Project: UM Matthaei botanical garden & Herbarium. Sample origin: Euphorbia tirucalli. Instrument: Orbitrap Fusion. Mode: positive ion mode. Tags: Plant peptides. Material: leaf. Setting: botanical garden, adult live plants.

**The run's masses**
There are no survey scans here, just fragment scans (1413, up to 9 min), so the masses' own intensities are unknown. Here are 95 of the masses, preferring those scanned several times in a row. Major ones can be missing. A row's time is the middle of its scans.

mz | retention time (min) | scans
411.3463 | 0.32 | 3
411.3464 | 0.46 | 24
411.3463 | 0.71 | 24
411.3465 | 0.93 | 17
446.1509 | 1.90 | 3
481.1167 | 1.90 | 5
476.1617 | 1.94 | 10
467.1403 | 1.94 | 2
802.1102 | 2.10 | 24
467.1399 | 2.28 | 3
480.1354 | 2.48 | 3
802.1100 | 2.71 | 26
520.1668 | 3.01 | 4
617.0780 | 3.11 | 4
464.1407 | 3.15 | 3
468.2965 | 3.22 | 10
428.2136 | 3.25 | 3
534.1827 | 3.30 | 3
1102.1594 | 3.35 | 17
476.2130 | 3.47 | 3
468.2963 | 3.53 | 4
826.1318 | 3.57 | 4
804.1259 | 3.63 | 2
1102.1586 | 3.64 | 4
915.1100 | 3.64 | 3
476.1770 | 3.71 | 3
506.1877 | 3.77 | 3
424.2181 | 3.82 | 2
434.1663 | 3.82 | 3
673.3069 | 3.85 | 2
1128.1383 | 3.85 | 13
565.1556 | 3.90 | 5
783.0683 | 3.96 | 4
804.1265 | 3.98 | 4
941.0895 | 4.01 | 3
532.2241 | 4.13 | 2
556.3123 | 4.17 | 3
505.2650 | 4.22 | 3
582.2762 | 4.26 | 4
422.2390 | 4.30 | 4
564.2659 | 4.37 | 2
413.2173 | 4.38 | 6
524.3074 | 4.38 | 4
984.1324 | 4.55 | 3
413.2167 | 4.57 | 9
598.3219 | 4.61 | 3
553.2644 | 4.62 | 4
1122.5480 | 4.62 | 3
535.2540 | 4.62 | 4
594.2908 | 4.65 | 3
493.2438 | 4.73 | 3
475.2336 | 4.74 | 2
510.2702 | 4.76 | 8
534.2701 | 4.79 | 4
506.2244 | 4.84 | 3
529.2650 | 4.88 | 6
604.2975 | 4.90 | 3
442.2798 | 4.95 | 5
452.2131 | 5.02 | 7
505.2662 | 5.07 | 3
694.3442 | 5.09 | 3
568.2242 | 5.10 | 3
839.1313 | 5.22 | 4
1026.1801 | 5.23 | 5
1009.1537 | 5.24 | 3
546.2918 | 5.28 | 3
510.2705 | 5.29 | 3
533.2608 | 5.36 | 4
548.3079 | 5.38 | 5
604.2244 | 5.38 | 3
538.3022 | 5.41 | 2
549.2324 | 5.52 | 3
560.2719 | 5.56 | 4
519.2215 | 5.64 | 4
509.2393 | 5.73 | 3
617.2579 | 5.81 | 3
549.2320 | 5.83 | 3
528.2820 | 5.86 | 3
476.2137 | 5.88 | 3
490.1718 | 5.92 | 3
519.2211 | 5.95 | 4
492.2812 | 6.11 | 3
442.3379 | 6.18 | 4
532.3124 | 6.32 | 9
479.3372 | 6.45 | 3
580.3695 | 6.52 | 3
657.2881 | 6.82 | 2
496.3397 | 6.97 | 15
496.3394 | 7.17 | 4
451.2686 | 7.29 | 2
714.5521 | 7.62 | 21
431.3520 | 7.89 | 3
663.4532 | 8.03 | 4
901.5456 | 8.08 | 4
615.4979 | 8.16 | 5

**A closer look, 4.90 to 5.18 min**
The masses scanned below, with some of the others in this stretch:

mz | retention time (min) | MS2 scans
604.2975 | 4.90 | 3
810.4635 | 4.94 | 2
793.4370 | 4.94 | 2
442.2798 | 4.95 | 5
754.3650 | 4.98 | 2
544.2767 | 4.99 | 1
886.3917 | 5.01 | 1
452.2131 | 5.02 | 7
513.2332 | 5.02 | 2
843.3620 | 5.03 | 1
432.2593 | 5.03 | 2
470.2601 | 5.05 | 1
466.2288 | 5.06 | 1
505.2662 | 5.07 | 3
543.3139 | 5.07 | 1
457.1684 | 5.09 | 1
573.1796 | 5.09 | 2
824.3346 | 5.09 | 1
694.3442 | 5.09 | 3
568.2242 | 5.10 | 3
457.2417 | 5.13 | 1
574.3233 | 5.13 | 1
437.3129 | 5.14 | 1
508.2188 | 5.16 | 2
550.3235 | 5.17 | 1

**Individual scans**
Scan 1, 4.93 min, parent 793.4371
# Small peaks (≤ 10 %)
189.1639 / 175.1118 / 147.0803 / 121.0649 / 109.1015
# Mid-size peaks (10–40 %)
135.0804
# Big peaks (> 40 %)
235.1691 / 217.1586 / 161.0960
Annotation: Best ion formula, uncertain: C42H65O14+. Likely class: Prenol lipids.
Peak formulas, by exact mass: 109.1015 = C8H13+ | 121.0649 = C8H9O+ | 135.0804 = C9H11O+ | 147.0803 = C10H11O+ | 161.0960 = C11H13O+ | 175.1118 = C12H15O+ | 189.1639 = C14H21+ | 217.1586 = C15H21O+ | 235.1691 = C15H23O2+

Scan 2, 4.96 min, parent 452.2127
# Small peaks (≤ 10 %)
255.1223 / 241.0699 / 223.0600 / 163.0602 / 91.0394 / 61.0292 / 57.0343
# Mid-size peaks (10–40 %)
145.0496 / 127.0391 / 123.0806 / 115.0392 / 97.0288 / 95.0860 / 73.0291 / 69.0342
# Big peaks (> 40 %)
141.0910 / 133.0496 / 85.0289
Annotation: Likely formula C19H30O11 ([M+NH4]+, ion C19H34NO11+). Likely class: Organooxygen compounds.
Peak formulas, by exact mass: 57.0343 = C3H5O+ | 61.0292 = C2H5O2+ | 69.0342 = C4H5O+ | 73.0291 = C3H5O2+ | 85.0289 = C4H5O2+ | 95.0860 = C7H11+ | 97.0288 = C5H5O2+ | 115.0392 = C5H7O3+ | 123.0806 = C8H11O+ | 133.0496 = C5H9O4+ | 141.0910 = C8H13O2+ | 145.0496 = C6H9O4+ | 163.0602 = C6H11O5+ | 223.0600 = C11H11O5+ | 255.1223 = C13H19O5+

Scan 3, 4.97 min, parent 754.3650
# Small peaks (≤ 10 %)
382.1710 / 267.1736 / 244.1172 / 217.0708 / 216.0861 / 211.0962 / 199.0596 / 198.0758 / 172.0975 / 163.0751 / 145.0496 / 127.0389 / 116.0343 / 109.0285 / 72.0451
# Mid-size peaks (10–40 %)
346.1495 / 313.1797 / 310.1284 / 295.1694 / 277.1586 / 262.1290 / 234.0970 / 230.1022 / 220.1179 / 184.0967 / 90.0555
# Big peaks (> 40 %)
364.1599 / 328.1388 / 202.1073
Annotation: Best ion formula, uncertain: C37H56NO15+.
Peak formulas, by exact mass: 90.0555 = C3H8NO2+ | 109.0285 = C6H5O2+ | 116.0343 = C4H6NO3+ | 184.0967 = C9H14NO3+ | 198.0758 = C9H12NO4+ | 199.0596 = C9H11O5+ | 202.1073 = C9H16NO4+ | 211.0962 = C11H15O4+ | 217.0708 = C9H13O6+ | 220.1179 = C9H18NO5+ | 230.1022 = C10H16NO5+ | 234.0970 = C9H16NO6+ | 262.1290 = C11H20NO6+ | 277.1586 = C20H21O+ | 295.1694 = C20H23O2+ | 310.1284 = C15H20NO6+ | 313.1797 = C20H25O3+ | 328.1388 = C15H22NO7+ | 346.1495 = C15H24NO8+ | 364.1599 = C15H26NO9+ | 382.1710 = C15H28NO10+

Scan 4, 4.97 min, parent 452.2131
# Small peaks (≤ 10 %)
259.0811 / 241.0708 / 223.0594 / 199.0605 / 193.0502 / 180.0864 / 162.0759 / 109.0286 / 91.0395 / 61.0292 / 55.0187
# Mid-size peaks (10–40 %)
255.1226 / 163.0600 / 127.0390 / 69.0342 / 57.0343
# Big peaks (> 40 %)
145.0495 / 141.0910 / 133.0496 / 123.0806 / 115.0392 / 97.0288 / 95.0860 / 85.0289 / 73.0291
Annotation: Likely formula C19H30O11 ([M+NH4]+, ion C19H34NO11+). Likely class: Organooxygen compounds.
Peak formulas, by exact mass: 57.0343 = C3H5O+ | 61.0292 = C2H5O2+ | 69.0342 = C4H5O+ | 73.0291 = C3H5O2+ | 85.0289 = C4H5O2+ | 95.0860 = C7H11+ | 97.0288 = C5H5O2+ | 109.0286 = C6H5O2+ | 115.0392 = C5H7O3+ | 123.0806 = C8H11O+ | 133.0496 = C5H9O4+ | 141.0910 = C8H13O2+ | 145.0495 = C6H9O4+ | 163.0600 = C6H11O5+ | 241.0708 = C11H13O6+ | 255.1226 = C13H19O5+ | 259.0811 = C11H15O7+

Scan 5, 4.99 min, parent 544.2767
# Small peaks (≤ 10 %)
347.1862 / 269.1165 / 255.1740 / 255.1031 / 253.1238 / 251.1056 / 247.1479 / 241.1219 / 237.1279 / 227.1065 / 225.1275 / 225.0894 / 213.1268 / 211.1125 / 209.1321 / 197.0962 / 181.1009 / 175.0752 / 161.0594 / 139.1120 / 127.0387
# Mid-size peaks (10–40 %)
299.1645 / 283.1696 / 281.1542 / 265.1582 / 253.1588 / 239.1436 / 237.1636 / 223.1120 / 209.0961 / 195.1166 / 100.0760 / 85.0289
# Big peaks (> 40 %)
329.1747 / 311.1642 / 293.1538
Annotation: Likely formula C26H38O11 ([M+NH4]+, ion C26H42NO11+).
Peak formulas, by exact mass: 85.0289 = C4H5O2+ | 139.1120 = C9H15O+ | 161.0594 = C10H9O2+ | 175.0752 = C11H11O2+ | 181.1009 = C14H13+ | 195.1166 = C15H15+ | 197.0962 = C14H13O+ | 209.0961 = C15H13O+ | 209.1321 = C16H17+ | 211.1125 = C15H15O+ | 223.1120 = C16H15O+ | 225.1275 = C16H17O+ | 227.1065 = C15H15O2+ | 237.1279 = C17H17O+ | 237.1636 = C18H21+ | 239.1436 = C17H19O+ | 241.1219 = C16H17O2+ | 247.1479 = C19H19+ | 253.1238 = C17H17O2+ | 253.1588 = C18H21O+ | 255.1031 = C16H15O3+ | 255.1740 = C18H23O+ | 265.1582 = C19H21O+ | 281.1542 = C19H21O2+ | 283.1696 = C19H23O2+ | 293.1538 = C20H21O2+ | 299.1645 = C19H23O3+ | 347.1862 = C20H27O5+

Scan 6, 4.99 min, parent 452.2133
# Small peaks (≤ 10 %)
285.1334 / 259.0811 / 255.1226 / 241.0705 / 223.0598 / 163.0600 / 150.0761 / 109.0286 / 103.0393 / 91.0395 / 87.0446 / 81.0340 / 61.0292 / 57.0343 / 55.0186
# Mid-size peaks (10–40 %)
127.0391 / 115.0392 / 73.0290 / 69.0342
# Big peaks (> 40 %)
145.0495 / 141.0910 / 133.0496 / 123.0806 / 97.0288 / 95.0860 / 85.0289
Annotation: Likely formula C19H30O11 ([M+NH4]+, ion C19H34NO11+). Likely class: Organooxygen compounds.
Peak formulas, by exact mass: 57.0343 = C3H5O+ | 61.0292 = C2H5O2+ | 69.0342 = C4H5O+ | 73.0290 = C3H5O2+ | 85.0289 = C4H5O2+ | 95.0860 = C7H11+ | 97.0288 = C5H5O2+ | 115.0392 = C5H7O3+ | 123.0806 = C8H11O+ | 133.0496 = C5H9O4+ | 141.0910 = C8H13O2+ | 145.0495 = C6H9O4+ | 163.0600 = C6H11O5+ | 223.0598 = C11H11O5+ | 241.0705 = C11H13O6+ | 255.1226 = C13H19O5+ | 259.0811 = C11H15O7+ | 285.1334 = C14H21O6+

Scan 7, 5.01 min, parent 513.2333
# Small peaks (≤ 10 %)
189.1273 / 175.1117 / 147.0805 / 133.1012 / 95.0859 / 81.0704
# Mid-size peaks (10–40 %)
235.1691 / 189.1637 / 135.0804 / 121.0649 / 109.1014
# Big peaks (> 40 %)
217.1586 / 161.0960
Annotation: Ion formula C25H37O11+; adduct and structure open.
Peak formulas, by exact mass: 109.1014 = C8H13+ | 121.0649 = C8H9O+ | 133.1012 = C10H13+ | 135.0804 = C9H11O+ | 147.0805 = C10H11O+ | 161.0960 = C11H13O+ | 175.1117 = C12H15O+ | 189.1273 = C13H17O+ | 189.1637 = C14H21+ | 217.1586 = C15H21O+ | 235.1691 = C15H23O2+

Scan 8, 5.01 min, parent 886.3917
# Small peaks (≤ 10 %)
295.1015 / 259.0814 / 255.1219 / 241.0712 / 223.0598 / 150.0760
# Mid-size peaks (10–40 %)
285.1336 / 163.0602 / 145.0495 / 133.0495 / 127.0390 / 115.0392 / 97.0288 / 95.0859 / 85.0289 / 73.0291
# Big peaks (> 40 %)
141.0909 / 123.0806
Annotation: Comes out with scan 2, and together they fit one molecule, C19H30O11, as [M+NH4]+ there and [2M+NH4]+ here. That would make the ion C38H64NO22+.
Peak formulas, by exact mass: 73.0291 = C3H5O2+ | 85.0289 = C4H5O2+ | 95.0859 = C7H11+ | 97.0288 = C5H5O2+ | 115.0392 = C5H7O3+ | 123.0806 = C8H11O+ | 133.0495 = C5H9O4+ | 141.0909 = C8H13O2+ | 145.0495 = C6H9O4+ | 150.0760 = C5H12NO4+ | 163.0602 = C6H11O5+ | 241.0712 = C11H13O6+ | 259.0814 = C11H15O7+ | 285.1336 = C14H21O6+

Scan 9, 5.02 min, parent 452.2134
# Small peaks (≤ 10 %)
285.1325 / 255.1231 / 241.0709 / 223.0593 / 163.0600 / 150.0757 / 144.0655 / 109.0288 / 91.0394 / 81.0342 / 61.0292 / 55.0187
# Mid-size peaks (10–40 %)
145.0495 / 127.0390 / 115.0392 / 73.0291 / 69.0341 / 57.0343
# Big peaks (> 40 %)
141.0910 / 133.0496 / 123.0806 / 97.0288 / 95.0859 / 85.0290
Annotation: Likely formula C19H30O11 ([M+NH4]+, ion C19H34NO11+). Likely class: Organooxygen compounds.
Peak formulas, by exact mass: 57.0343 = C3H5O+ | 61.0292 = C2H5O2+ | 69.0341 = C4H5O+ | 73.0291 = C3H5O2+ | 85.0290 = C4H5O2+ | 95.0859 = C7H11+ | 97.0288 = C5H5O2+ | 115.0392 = C5H7O3+ | 123.0806 = C8H11O+ | 133.0496 = C5H9O4+ | 141.0910 = C8H13O2+ | 145.0495 = C6H9O4+ | 163.0600 = C6H11O5+ | 241.0709 = C11H13O6+ | 255.1231 = C13H19O5+

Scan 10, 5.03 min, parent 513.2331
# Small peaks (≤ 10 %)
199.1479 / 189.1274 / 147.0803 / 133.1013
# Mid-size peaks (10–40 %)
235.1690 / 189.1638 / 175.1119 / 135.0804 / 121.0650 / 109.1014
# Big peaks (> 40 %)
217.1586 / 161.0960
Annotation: Ion formula C25H37O11+; adduct and structure open.
Peak formulas, by exact mass: 109.1014 = C8H13+ | 121.0650 = C8H9O+ | 133.1013 = C10H13+ | 135.0804 = C9H11O+ | 147.0803 = C10H11O+ | 161.0960 = C11H13O+ | 175.1119 = C12H15O+ | 189.1274 = C13H17O+ | 189.1638 = C14H21+ | 217.1586 = C15H21O+ | 235.1690 = C15H23O2+

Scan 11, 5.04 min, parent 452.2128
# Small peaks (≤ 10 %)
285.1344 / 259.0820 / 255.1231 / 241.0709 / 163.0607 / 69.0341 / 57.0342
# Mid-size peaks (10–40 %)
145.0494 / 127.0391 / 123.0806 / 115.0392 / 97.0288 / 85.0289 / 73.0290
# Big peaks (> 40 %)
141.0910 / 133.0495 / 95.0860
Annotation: Likely formula C19H30O11 ([M+NH4]+, ion C19H34NO11+). Likely class: Organooxygen compounds.
Peak formulas, by exact mass: 57.0342 = C3H5O+ | 69.0341 = C4H5O+ | 73.0290 = C3H5O2+ | 85.0289 = C4H5O2+ | 95.0860 = C7H11+ | 97.0288 = C5H5O2+ | 115.0392 = C5H7O3+ | 123.0806 = C8H11O+ | 133.0495 = C5H9O4+ | 141.0910 = C8H13O2+ | 145.0494 = C6H9O4+ | 163.0607 = C6H11O5+ | 241.0709 = C11H13O6+ | 255.1231 = C13H19O5+ | 259.0820 = C11H15O7+

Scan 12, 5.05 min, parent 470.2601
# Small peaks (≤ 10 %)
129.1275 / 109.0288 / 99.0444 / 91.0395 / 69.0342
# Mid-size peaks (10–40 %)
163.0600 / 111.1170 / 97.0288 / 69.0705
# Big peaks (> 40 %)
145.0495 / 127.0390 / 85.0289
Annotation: Likely formula C20H36O11 ([M+NH4]+, ion C20H40NO11+). Likely class: Fatty Acyls.
Peak formulas, by exact mass: 69.0705 = C5H9+ | 85.0289 = C4H5O2+ | 91.0395 = C3H7O3+ | 97.0288 = C5H5O2+ | 109.0288 = C6H5O2+ | 111.1170 = C8H15+ | 129.1275 = C8H17O+ | 145.0495 = C6H9O4+ | 163.0600 = C6H11O5+

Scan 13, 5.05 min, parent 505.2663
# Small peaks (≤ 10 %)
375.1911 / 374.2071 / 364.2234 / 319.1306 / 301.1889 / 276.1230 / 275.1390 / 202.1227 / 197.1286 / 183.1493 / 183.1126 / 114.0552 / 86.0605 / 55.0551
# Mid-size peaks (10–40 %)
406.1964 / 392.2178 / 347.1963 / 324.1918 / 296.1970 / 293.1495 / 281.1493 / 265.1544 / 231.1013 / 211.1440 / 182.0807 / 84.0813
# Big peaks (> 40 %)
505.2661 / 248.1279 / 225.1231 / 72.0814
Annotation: Likely formula C25H36N4O7 ([M+H]+, ion C25H37N4O7+).
Chance of each structure for C25H36N4O7 [M+H]+: CC(=O)NC(C)C(=O)NC1C(=O)NC(C(C)C)C(=O)NC(C(=O)O)Cc2ccc(cc2)OC1C(C)C (in silico), p=0.15 | not listed, p=0.85
Peak formulas, by exact mass: 55.0551 = C4H7+ | 72.0814 = C4H10N+ | 84.0813 = C5H10N+ | 86.0605 = C4H8NO+ | 114.0552 = C5H8NO2+ | 183.1126 = C9H15N2O2+ | 183.1493 = C10H19N2O+ | 197.1286 = C10H17N2O2+ | 202.1227 = C13H16NO+ | 211.1440 = C11H19N2O2+ | 225.1231 = C11H17N2O3+ | 231.1013 = C14H15O3+ | 248.1279 = C14H18NO3+ | 265.1544 = C14H21N2O3+ | 275.1390 = C15H19N2O3+ | 276.1230 = C15H18NO4+ | 281.1493 = C14H21N2O4+ | 293.1495 = C15H21N2O4+ | 296.1970 = C15H26N3O3+ | 324.1918 = C16H26N3O4+ | 347.1963 = C19H27N2O4+ | 364.2234 = C19H30N3O4+ | 375.1911 = C20H27N2O5+ | 392.2178 = C20H30N3O5+ | 406.1964 = C20H28N3O6+ | 505.2661 = C25H37N4O7+ precursor

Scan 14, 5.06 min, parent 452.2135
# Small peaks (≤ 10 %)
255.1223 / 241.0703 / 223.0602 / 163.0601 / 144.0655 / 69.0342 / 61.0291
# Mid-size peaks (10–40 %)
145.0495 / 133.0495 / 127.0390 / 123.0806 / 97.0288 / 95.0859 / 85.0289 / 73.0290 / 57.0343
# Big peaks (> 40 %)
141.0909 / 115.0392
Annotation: Likely formula C19H30O11 ([M+NH4]+, ion C19H34NO11+). Likely class: Organooxygen compounds.
Peak formulas, by exact mass: 57.0343 = C3H5O+ | 61.0291 = C2H5O2+ | 69.0342 = C4H5O+ | 73.0290 = C3H5O2+ | 85.0289 = C4H5O2+ | 95.0859 = C7H11+ | 97.0288 = C5H5O2+ | 115.0392 = C5H7O3+ | 123.0806 = C8H11O+ | 133.0495 = C5H9O4+ | 141.0909 = C8H13O2+ | 145.0495 = C6H9O4+ | 163.0601 = C6H11O5+ | 241.0703 = C11H13O6+ | 255.1223 = C13H19O5+

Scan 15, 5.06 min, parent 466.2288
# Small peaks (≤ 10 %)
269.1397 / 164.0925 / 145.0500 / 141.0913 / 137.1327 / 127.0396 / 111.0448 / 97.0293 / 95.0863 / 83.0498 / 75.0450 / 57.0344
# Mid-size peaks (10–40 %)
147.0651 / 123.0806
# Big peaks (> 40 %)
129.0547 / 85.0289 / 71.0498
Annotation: Level 3: related to the [M+NH4]+ ion of 2-Phenylethyl D-rutinoside, CC1OC(OCC2OC(OCCc3ccccc3)C(O)C(O)C2O)C(O)C(O)C1O, with +H2O (+18.0106 Da). That gives C20H36NO11+. The scaffold is a hypothesis.
Peak formulas, by exact mass: 57.0344 = C3H5O+ | 71.0498 = C4H7O+ | 75.0450 = C3H7O2+ | 83.0498 = C5H7O+ | 85.0289 = C4H5O2+ | 97.0293 = C5H5O2+ | 111.0448 = C6H7O2+ | 123.0806 = C8H11O+ | 129.0547 = C6H9O3+ | 145.0500 = C6H9O4+ | 147.0651 = C6H11O4+ | 164.0925 = C6H14NO4+ | 269.1397 = C14H21O5+

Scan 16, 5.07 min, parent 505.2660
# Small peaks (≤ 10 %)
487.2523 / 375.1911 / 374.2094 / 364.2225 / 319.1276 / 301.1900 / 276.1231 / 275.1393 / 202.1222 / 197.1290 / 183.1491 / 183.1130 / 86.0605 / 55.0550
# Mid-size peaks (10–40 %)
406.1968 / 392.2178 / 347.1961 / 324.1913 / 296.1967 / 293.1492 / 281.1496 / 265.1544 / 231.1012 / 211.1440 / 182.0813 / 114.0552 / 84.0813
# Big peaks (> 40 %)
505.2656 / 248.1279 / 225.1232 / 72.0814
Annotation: Likely formula C25H36N4O7 ([M+H]+, ion C25H37N4O7+).
Chance of each structure for C25H36N4O7 [M+H]+: CC(=O)NC(C)C(=O)NC1C(=O)NC(C(C)C)C(=O)NC(C(=O)O)Cc2ccc(cc2)OC1C(C)C (in silico), p=0.15 | not listed, p=0.85
Peak formulas, by exact mass: 55.0550 = C4H7+ | 72.0814 = C4H10N+ | 84.0813 = C5H10N+ | 86.0605 = C4H8NO+ | 114.0552 = C5H8NO2+ | 182.0813 = C9H12NO3+ | 183.1130 = C9H15N2O2+ | 183.1491 = C10H19N2O+ | 197.1290 = C10H17N2O2+ | 211.1440 = C11H19N2O2+ | 225.1232 = C11H17N2O3+ | 248.1279 = C14H18NO3+ | 265.1544 = C14H21N2O3+ | 275.1393 = C15H19N2O3+ | 276.1231 = C15H18NO4+ | 281.1496 = C14H21N2O4+ | 293.1492 = C15H21N2O4+ | 296.1967 = C15H26N3O3+ | 324.1913 = C16H26N3O4+ | 347.1961 = C19H27N2O4+ | 364.2225 = C19H30N3O4+ | 375.1911 = C20H27N2O5+ | 392.2178 = C20H30N3O5+ | 406.1968 = C20H28N3O6+ | 505.2656 = C25H37N4O7+ precursor

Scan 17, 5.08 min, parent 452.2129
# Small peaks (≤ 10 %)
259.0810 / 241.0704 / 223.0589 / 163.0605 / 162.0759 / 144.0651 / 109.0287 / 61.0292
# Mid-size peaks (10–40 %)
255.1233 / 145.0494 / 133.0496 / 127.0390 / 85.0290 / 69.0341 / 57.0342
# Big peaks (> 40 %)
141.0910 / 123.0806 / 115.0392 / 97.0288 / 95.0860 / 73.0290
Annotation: Likely formula C19H30O11 ([M+NH4]+, ion C19H34NO11+). Likely class: Organooxygen compounds.
Peak formulas, by exact mass: 57.0342 = C3H5O+ | 61.0292 = C2H5O2+ | 69.0341 = C4H5O+ | 73.0290 = C3H5O2+ | 85.0290 = C4H5O2+ | 95.0860 = C7H11+ | 97.0288 = C5H5O2+ | 115.0392 = C5H7O3+ | 123.0806 = C8H11O+ | 133.0496 = C5H9O4+ | 141.0910 = C8H13O2+ | 145.0494 = C6H9O4+ | 162.0759 = C6H12NO4+ | 163.0605 = C6H11O5+ | 241.0704 = C11H13O6+ | 255.1233 = C13H19O5+

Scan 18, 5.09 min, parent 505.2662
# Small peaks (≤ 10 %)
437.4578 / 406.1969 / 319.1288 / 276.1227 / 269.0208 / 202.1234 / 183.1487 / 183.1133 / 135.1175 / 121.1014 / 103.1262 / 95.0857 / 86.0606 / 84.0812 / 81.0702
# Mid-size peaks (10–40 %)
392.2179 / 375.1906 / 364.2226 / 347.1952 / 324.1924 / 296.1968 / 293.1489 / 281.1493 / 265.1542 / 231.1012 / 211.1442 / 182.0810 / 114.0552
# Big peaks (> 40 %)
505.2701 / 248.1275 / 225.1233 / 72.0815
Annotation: Likely formula C25H36N4O7 ([M+H]+, ion C25H37N4O7+).
Chance of each structure for C25H36N4O7 [M+H]+: CC(=O)NC(C)C(=O)NC1C(=O)NC(C(C)C)C(=O)NC(C(=O)O)Cc2ccc(cc2)OC1C(C)C (in silico), p=0.15 | not listed, p=0.85
Peak formulas, by exact mass: 72.0815 = C4H10N+ | 81.0702 = C6H9+ | 84.0812 = C5H10N+ | 86.0606 = C4H8NO+ | 95.0857 = C7H11+ | 114.0552 = C5H8NO2+ | 121.1014 = C9H13+ | 135.1175 = C10H15+ | 182.0810 = C9H12NO3+ | 183.1133 = C9H15N2O2+ | 202.1234 = C13H16NO+ | 211.1442 = C11H19N2O2+ | 225.1233 = C11H17N2O3+ | 265.1542 = C14H21N2O3+ | 281.1493 = C14H21N2O4+ | 296.1968 = C15H26N3O3+ | 319.1288 = C16H19N2O5+ | 324.1924 = C16H26N3O4+ | 364.2226 = C19H30N3O4+ | 375.1906 = C20H27N2O5+ | 392.2179 = C20H30N3O5+ | 406.1969 = C20H28N3O6+ | 505.2701 = C25H37N4O7+ precursor

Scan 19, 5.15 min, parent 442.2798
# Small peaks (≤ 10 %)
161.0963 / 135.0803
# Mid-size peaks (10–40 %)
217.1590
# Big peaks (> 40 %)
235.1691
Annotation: Ion formula C23H40NO7+; adduct and structure open.
Peak formulas, by exact mass: 135.0803 = C9H11O+ | 161.0963 = C11H13O+ | 217.1590 = C15H21O+ | 235.1691 = C15H23O2+

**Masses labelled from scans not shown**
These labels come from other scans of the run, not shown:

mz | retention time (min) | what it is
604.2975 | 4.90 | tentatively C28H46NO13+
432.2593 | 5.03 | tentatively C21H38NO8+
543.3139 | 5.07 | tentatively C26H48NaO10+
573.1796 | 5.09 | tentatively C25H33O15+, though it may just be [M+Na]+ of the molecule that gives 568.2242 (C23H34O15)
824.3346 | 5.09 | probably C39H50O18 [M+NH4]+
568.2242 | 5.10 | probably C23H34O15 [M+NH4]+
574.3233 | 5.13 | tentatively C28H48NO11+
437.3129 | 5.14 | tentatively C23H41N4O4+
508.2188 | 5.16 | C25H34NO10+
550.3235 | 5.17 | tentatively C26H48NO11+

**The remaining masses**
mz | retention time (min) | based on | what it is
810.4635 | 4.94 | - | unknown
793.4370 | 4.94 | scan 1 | tentatively C42H65O14+
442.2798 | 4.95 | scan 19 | C23H40NO7+
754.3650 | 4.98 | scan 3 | tentatively C37H56NO15+
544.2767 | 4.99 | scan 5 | probably C26H38O11 [M+NH4]+
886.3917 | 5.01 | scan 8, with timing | probably [2M+NH4]+ of the molecule that gives 452.2131 (C19H30O11)
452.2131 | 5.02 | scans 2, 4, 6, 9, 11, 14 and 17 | probably C19H30O11 [M+NH4]+
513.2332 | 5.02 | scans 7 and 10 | C25H37O11+
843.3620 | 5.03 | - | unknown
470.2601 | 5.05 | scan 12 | probably C20H36O11 [M+NH4]+
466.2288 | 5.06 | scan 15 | C20H36NO11+
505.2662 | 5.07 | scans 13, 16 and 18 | probably C25H36N4O7 [M+H]+
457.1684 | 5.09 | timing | probably [M+Na]+ of the molecule that gives 452.2131 (C19H30O11)
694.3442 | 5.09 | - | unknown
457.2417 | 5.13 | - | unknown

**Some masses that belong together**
- At 5.02 min, 3 masses probably come from one molecule, C19H30O11: 452.2131 [M+NH4]+, 457.1684 [M+Na]+ and 886.3917 [2M+NH4]+.